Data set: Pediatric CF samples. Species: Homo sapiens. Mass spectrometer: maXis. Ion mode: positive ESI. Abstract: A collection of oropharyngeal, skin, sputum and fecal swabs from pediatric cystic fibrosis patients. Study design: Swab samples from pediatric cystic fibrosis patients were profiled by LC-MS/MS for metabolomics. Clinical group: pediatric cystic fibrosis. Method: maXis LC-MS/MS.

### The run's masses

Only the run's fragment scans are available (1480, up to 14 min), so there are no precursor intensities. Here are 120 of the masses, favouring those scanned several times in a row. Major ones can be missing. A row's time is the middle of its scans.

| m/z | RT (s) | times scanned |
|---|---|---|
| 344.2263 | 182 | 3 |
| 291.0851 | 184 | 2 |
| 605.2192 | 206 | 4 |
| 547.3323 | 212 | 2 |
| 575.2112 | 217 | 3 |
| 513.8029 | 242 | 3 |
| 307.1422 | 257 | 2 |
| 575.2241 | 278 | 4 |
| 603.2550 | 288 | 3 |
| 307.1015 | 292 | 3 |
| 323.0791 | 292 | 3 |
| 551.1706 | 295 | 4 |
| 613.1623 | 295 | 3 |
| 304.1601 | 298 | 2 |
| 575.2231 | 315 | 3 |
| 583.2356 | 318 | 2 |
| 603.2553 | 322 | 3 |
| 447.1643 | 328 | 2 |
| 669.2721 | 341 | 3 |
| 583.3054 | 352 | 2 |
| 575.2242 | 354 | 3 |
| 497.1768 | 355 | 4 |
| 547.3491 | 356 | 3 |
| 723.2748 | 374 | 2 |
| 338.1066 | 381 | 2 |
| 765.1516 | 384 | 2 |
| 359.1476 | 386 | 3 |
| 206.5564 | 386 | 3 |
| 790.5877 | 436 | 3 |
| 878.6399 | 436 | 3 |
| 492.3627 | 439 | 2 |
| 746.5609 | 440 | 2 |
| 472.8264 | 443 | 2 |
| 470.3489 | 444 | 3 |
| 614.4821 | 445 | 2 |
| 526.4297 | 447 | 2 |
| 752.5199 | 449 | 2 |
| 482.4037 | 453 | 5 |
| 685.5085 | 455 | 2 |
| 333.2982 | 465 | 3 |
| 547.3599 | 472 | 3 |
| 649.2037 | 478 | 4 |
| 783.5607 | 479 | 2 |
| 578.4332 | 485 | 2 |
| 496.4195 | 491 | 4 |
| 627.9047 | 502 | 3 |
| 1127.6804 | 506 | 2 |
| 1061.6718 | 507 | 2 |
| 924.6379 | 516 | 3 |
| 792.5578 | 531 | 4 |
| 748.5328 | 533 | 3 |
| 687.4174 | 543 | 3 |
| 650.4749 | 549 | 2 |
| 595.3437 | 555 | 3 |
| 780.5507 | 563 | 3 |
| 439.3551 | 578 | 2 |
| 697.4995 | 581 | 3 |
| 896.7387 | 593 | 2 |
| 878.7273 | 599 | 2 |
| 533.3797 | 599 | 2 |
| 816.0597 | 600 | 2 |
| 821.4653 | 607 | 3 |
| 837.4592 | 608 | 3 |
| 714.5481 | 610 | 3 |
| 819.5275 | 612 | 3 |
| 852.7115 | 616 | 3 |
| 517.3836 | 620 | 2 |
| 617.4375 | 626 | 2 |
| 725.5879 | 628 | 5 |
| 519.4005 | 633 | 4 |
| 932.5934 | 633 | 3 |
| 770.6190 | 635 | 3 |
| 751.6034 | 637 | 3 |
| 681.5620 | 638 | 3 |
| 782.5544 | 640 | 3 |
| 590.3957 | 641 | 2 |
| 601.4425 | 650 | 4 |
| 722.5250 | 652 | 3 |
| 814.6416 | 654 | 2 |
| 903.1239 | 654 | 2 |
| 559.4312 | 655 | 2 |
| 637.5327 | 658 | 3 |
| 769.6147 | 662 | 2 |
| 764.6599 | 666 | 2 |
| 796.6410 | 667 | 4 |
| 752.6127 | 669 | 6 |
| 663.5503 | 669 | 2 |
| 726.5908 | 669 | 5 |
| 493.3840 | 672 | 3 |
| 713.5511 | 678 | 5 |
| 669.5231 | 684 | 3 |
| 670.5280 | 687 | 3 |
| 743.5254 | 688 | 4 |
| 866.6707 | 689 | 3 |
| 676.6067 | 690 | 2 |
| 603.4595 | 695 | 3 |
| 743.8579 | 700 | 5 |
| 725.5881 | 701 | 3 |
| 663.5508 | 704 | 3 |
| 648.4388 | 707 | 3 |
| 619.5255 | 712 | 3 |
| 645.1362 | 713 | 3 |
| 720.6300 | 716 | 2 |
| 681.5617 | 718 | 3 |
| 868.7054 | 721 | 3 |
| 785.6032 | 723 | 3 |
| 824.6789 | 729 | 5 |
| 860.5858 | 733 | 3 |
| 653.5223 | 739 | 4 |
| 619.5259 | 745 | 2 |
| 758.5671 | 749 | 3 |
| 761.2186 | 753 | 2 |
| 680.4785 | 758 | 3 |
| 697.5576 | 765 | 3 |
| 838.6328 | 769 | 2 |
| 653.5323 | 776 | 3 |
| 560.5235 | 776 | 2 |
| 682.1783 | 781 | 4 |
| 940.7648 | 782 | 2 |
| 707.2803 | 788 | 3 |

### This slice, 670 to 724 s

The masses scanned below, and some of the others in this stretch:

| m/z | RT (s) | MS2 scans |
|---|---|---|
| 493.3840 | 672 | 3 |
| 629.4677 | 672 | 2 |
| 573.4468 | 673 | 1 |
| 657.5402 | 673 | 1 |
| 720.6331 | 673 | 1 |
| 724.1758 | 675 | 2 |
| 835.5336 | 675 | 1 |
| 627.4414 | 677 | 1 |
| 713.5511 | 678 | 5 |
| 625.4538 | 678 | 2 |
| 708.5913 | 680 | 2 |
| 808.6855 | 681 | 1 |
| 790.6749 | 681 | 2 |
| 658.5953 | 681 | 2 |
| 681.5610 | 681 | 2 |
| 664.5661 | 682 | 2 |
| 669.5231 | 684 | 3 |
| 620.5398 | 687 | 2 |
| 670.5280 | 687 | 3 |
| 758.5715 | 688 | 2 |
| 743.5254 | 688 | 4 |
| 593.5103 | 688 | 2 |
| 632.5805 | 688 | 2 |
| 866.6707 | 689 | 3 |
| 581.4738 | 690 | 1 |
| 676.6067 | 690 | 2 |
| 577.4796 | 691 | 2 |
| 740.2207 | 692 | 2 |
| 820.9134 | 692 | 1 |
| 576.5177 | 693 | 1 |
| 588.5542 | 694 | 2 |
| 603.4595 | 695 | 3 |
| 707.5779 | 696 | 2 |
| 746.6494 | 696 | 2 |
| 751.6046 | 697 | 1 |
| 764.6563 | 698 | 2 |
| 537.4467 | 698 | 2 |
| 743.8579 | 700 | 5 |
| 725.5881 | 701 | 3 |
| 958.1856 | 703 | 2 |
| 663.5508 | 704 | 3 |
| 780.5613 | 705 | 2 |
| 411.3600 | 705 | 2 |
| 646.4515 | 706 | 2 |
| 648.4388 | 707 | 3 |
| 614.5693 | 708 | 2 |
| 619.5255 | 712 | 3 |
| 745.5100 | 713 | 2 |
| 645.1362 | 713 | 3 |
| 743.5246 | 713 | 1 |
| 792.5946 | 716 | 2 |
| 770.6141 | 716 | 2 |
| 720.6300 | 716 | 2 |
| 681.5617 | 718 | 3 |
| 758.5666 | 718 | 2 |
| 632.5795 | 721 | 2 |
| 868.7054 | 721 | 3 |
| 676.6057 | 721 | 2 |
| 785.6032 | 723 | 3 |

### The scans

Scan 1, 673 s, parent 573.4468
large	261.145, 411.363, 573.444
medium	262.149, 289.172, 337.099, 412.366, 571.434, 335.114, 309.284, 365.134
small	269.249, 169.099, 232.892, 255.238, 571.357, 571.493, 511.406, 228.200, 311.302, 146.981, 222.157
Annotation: Ion formula probably C36H61O5+. A better scan would help confirm this. Some main peaks are unassigned, so the spectrum may be mixed.

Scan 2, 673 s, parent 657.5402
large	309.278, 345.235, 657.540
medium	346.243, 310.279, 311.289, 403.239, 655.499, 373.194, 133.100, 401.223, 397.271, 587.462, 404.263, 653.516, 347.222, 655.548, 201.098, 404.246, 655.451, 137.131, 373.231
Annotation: Ion formula probably C40H74NaO5+. Some main peaks are unassigned, so the spectrum may be mixed.

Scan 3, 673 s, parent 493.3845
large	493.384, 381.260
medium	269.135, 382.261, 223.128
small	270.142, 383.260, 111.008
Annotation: Likely formula C28H54O5 ([M+Na]+, ion C28H54NaO5+). A better scan would help confirm this. (p = 0.88).
Peak assignments:
  493.384: C28H54NaO5+ (precursor)
  381.260: C20H38NaO5+ (C8H16 lost)
  269.135: C12H22NaO5+

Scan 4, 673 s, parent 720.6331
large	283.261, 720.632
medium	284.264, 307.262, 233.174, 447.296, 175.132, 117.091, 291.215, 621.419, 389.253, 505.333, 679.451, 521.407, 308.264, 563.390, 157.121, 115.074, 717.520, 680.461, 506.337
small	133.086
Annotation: [M+NH4]+ of C41H82O8; a weak lead is CCCCCCCCCCCCCCCC(=O)OCCOCCOCCOCCOCCOCCOCCCCCCCCCCCCC or something close to it. A better scan would help confirm this. (p = 0.59).
Peak assignments:
  720.632: C41H86NO8+ (precursor)
  389.253: C20H37O7+
  307.262: C20H35O2+
  291.215: C15H31O5+
  283.261: C18H35O2+
  233.174: C12H25O4+
  175.132: C9H19O3+
  157.121: C9H17O2+
  117.091: C6H13O2+
  115.074: C6H11O2+

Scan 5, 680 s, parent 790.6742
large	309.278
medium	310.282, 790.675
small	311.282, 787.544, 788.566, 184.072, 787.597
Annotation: Likely formula C45H88O9 ([M+NH4]+, ion C45H92NO9+). (p = 0.76).
Peak assignments:
  790.675: C45H92NO9+ (precursor)
  309.278: C20H37O2+
Structure candidates for C45H88O9 [M+NH4]+, most likely first:
  0.20 CCCCCCCCC=CCCCCCCCC(=O)OCCOCCOCCOCCOCCOCCOCCOCCCCCCCCCCCCC (in silico)
  0.80 other

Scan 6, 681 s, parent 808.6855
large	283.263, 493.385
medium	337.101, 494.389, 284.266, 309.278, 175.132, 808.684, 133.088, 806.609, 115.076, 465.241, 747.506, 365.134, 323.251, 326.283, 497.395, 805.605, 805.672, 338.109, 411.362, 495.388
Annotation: Ion formula probably C45H94NO10+. Another ion of the same compound would help confirm this.

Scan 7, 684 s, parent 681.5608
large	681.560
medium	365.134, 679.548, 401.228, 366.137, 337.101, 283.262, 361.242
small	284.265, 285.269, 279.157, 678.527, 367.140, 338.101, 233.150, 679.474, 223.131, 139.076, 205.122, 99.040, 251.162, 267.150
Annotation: Fragments with one fitting formula: 139.076 C8H11O2+.

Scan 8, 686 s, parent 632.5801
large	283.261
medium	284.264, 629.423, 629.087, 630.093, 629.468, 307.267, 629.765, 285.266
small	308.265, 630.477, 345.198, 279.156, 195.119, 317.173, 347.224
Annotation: Ion formula probably C37H78NO6+. (p = 0.62).
Peak assignments:
  283.261: C18H35O2+
Structure candidates for C37H74O6 [M+NH4]+, most likely first:
  0.49 CCCCCCCCCCCCCCCC(=O)OCCOCCOCCOCCOCCCCCCCCCCCCC
  0.51 other

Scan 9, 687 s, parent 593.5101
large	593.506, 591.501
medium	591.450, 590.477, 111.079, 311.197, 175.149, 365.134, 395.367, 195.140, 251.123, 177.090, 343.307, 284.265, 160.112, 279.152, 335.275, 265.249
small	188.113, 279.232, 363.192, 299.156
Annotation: Ion formula probably C35H70NaO5+. Another ion of the same compound would help confirm this.

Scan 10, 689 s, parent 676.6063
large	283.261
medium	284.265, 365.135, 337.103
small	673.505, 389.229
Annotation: [M+NH4]+ of C39H78O7; probably CCCCCCCCCCCCCCCC(=O)OCCOCCOCCOCCOCCOCCCCCCCCCCCCC or a near isomer. (p = 0.72).
Peak assignments:
  283.261: C18H35O2+

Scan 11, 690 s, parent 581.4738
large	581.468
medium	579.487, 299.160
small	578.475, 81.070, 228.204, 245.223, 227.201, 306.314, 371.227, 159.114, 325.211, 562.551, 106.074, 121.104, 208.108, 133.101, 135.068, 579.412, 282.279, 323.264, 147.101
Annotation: Fragments with one fitting formula: 147.101 C7H15O3+, 133.101 C10H13+, 81.070 C6H9+.

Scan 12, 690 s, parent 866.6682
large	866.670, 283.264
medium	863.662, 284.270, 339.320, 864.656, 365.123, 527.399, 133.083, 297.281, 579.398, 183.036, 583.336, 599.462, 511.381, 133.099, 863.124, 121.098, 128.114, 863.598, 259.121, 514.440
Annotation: Ion formula probably C48H93NNaO10+. Another ion of the same compound would help confirm this.

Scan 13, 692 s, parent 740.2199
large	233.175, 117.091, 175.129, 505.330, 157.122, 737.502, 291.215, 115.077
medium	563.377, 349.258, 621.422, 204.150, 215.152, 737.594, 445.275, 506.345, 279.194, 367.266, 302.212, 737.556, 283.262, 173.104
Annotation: Fragments with one fitting formula: 157.122 C9H17O2+, 117.091 C6H13O2+.

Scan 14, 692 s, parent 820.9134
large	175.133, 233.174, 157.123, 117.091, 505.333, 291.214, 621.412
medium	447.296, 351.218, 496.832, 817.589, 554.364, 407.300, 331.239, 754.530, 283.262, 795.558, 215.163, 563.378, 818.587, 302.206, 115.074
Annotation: Fragments with one fitting formula: 157.123 C9H17O2+, 117.091 C6H13O2+.

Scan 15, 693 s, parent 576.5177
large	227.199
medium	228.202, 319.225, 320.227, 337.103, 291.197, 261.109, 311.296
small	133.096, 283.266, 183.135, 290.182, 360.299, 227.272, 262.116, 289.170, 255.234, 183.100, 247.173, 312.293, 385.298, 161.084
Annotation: Composition C33H70NO6+; not identified further. A better scan would help confirm this.

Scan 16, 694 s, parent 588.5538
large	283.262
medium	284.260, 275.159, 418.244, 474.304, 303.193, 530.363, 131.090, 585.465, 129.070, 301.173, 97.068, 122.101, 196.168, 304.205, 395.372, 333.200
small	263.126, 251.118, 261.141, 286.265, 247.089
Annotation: Likely formula C35H70O5 ([M+NH4]+, ion C35H74NO5+). A better scan would help confirm this. (p = 0.83).
Peak assignments:
  283.262: C18H35O2+
  129.070: C10H9+
Structure candidates for C35H70O5 [M+NH4]+, most likely first:
  0.42 2-[2-(2-tridecoxyethoxy)ethoxy]ethyl hexadecanoate, CCCCCCCCCCCCCCCC(=O)OCCOCCOCCOCCCCCCCCCCCCC
  0.58 other

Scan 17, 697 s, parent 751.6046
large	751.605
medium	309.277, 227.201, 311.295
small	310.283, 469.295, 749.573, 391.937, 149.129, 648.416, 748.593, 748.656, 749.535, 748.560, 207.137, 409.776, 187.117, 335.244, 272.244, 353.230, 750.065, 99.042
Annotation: No annotation.

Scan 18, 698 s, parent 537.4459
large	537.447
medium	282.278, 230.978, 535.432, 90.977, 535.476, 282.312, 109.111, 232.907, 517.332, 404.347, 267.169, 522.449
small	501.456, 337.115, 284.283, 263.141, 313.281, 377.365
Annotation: Ion formula probably C31H62NaO5+. Another ion of the same compound would help confirm this.

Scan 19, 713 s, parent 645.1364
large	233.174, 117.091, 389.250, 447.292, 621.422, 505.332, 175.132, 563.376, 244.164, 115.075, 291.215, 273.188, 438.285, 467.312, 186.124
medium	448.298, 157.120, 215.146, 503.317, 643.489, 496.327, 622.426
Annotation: Fragments with one fitting formula: 117.091 C6H13O2+, 115.075 C6H11O2+.

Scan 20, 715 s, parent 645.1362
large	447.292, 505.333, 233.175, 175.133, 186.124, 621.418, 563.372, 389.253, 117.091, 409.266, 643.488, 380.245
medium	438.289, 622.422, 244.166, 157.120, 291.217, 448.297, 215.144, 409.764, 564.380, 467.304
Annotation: Fragments with one fitting formula: 117.091 C6H13O2+.

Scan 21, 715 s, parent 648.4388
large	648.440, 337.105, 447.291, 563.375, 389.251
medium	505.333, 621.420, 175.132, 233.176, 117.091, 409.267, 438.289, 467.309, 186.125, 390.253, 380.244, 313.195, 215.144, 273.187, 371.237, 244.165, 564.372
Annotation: Fragments with one fitting formula: 117.091 C6H13O2+.

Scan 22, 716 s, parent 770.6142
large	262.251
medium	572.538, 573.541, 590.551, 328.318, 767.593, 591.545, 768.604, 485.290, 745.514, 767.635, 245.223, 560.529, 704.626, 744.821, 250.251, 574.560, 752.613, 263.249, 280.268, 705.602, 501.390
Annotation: Ion formula probably C44H84NO9+. (p = 0.57).
Peak assignments:
  591.545: C42H71O+
  590.551: C38H72NO3+ (C6H12O6 lost)
  573.541: C35H73O5+ (C9H11NO4 lost)
  572.538: C38H70NO2+ (C6H14O7 lost)
  328.318: C20H42NO2+
  262.251: C18H32N+
  250.251: C17H32N+

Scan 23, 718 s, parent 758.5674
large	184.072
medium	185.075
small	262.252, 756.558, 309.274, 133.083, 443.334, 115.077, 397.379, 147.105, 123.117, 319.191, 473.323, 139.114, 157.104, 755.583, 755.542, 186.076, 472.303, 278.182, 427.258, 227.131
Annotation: [M+H]+ of PC 34:2, C42H80NO8P (rule-based lipid annotation).
Peak assignments:
  262.252: C18H32N+
  184.072: C5H15NO4P+

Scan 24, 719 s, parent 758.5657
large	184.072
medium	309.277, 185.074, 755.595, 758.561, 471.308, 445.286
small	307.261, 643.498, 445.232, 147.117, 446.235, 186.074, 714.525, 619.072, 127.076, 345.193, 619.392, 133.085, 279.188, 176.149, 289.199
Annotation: Fragments are those of a phosphatidylcholine. Mass fits PC 34:2, C42H80NO8P, as [M+H]+.
Peak assignments:
  471.308: C22H48O8P+
  445.232: C22H38O7P+
  309.277: C20H37O2+
  184.072: C5H15NO4P+
  147.117: C11H15+

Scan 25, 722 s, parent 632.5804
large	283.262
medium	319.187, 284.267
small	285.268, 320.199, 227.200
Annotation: [M+NH4]+ of C37H74O6; a weak lead is CCCCCCCCCCCCCCCC(=O)OCCOCCOCCOCCOCCCCCCCCCCCCC or something close to it. (p = 0.51). Likely class: Fatty Acyls.
Peak assignments:
  283.262: C18H35O2+
Structure candidates for C37H74O6 [M+NH4]+, most likely first:
  0.39 CCCCCCCCCCCCCCCC(=O)OCCOCCOCCOCCOCCCCCCCCCCCCC
  0.61 other

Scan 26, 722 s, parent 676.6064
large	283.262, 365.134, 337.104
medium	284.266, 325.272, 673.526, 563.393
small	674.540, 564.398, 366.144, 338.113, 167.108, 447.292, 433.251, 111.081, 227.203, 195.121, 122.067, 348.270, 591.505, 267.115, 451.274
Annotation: [M+NH4]+ of C39H78O7; a weak lead is CCCCCCCCCCCCCCCC(=O)OCCOCCOCCOCCOCCOCCCCCCCCCCCCC or something close to it.

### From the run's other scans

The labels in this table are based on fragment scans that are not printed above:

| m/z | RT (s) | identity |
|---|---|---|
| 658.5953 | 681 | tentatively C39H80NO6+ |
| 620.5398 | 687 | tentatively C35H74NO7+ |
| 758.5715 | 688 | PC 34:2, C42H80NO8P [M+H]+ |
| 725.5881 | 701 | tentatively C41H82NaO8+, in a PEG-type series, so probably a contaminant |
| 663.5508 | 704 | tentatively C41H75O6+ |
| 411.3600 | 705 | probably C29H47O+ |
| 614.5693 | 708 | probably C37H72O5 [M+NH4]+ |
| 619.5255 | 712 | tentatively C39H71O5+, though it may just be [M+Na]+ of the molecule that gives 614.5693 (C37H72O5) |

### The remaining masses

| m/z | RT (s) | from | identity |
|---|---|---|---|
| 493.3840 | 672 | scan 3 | probably C28H54O5 [M+Na]+ |
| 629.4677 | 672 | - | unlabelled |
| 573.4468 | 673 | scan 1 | tentatively C36H61O5+ (the spectrum may be mixed) |
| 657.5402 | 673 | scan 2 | tentatively C40H74NaO5+ (the spectrum may be mixed) |
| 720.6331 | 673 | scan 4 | tentatively CCCCCCCCCCCCCCCC(=O)OCCOCCOCCOCCOCCOCCOCCCCCCCCCCCCC or an isomer, C41H82O8 [M+NH4]+, usually a lab contaminant |
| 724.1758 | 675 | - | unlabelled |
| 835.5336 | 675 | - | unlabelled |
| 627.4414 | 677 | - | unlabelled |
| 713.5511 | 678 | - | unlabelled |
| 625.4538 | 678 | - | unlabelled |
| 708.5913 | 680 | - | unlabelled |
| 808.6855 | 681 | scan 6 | tentatively C45H94NO10+, in a PEG-type series, so probably a contaminant |
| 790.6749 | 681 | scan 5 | probably C45H88O9 [M+NH4]+ |
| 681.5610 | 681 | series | likely a PEG-type polymer or detergent, in a series with steps of C2H4O |
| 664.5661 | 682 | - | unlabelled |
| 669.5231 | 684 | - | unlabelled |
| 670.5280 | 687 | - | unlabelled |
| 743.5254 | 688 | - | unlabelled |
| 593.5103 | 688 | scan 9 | tentatively C35H70NaO5+, in a PEG-type series, so probably a contaminant |
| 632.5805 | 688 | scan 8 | tentatively C37H78NO6+, in a PEG-type series, so probably a contaminant |
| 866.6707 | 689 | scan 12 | tentatively C48H93NNaO10+ |
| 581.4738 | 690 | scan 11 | unlabelled |
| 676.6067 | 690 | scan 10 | likely CCCCCCCCCCCCCCCC(=O)OCCOCCOCCOCCOCCOCCCCCCCCCCCCC or an isomer, C39H78O7 [M+NH4]+, usually a lab contaminant |
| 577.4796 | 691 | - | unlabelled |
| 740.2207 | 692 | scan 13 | unlabelled |
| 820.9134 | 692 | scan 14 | unlabelled |
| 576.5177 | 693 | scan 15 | probably C33H70NO6+ |
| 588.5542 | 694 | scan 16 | probably C35H70O5 [M+NH4]+, in a PEG-type series, so probably a contaminant |
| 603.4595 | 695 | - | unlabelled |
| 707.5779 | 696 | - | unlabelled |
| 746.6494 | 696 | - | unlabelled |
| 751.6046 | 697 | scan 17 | unlabelled |
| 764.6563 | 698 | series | likely a PEG-type polymer or detergent, in a series with steps of C2H4O |
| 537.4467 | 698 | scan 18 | tentatively C31H62NaO5+ |
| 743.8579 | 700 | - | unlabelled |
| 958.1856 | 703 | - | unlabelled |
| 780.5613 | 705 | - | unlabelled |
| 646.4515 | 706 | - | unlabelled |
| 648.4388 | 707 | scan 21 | unlabelled |
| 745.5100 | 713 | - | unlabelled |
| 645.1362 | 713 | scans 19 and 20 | unlabelled |
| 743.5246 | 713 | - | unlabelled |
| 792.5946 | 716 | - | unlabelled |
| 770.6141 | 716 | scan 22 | tentatively C44H84NO9+ |
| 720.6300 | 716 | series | likely a PEG-type polymer or detergent, in a series with steps of C2H4O |
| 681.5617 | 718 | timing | probably [M+Na]+ of the molecule that gives 676.6057 (C39H78O7), usually a lab contaminant |
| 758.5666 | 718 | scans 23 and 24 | PC 34:2, C42H80NO8P [M+H]+ |
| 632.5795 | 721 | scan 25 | tentatively CCCCCCCCCCCCCCCC(=O)OCCOCCOCCOCCOCCCCCCCCCCCCC or an isomer, C37H74O6 [M+NH4]+, usually a lab contaminant |
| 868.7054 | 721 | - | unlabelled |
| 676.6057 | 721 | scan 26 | tentatively CCCCCCCCCCCCCCCC(=O)OCCOCCOCCOCCOCCOCCCCCCCCCCCCC or an isomer, C39H78O7 [M+NH4]+, usually a lab contaminant |
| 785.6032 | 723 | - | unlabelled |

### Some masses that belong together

- At 721 s, 2 masses probably come from one molecule, tentatively CCCCCCCCCCCCCCCC(=O)OCCOCCOCCOCCOCCOCCCCCCCCCCCCC or an isomer (C39H78O7), usually a lab contaminant: 676.6057 [M+NH4]+ and 681.5617 [M+Na]+.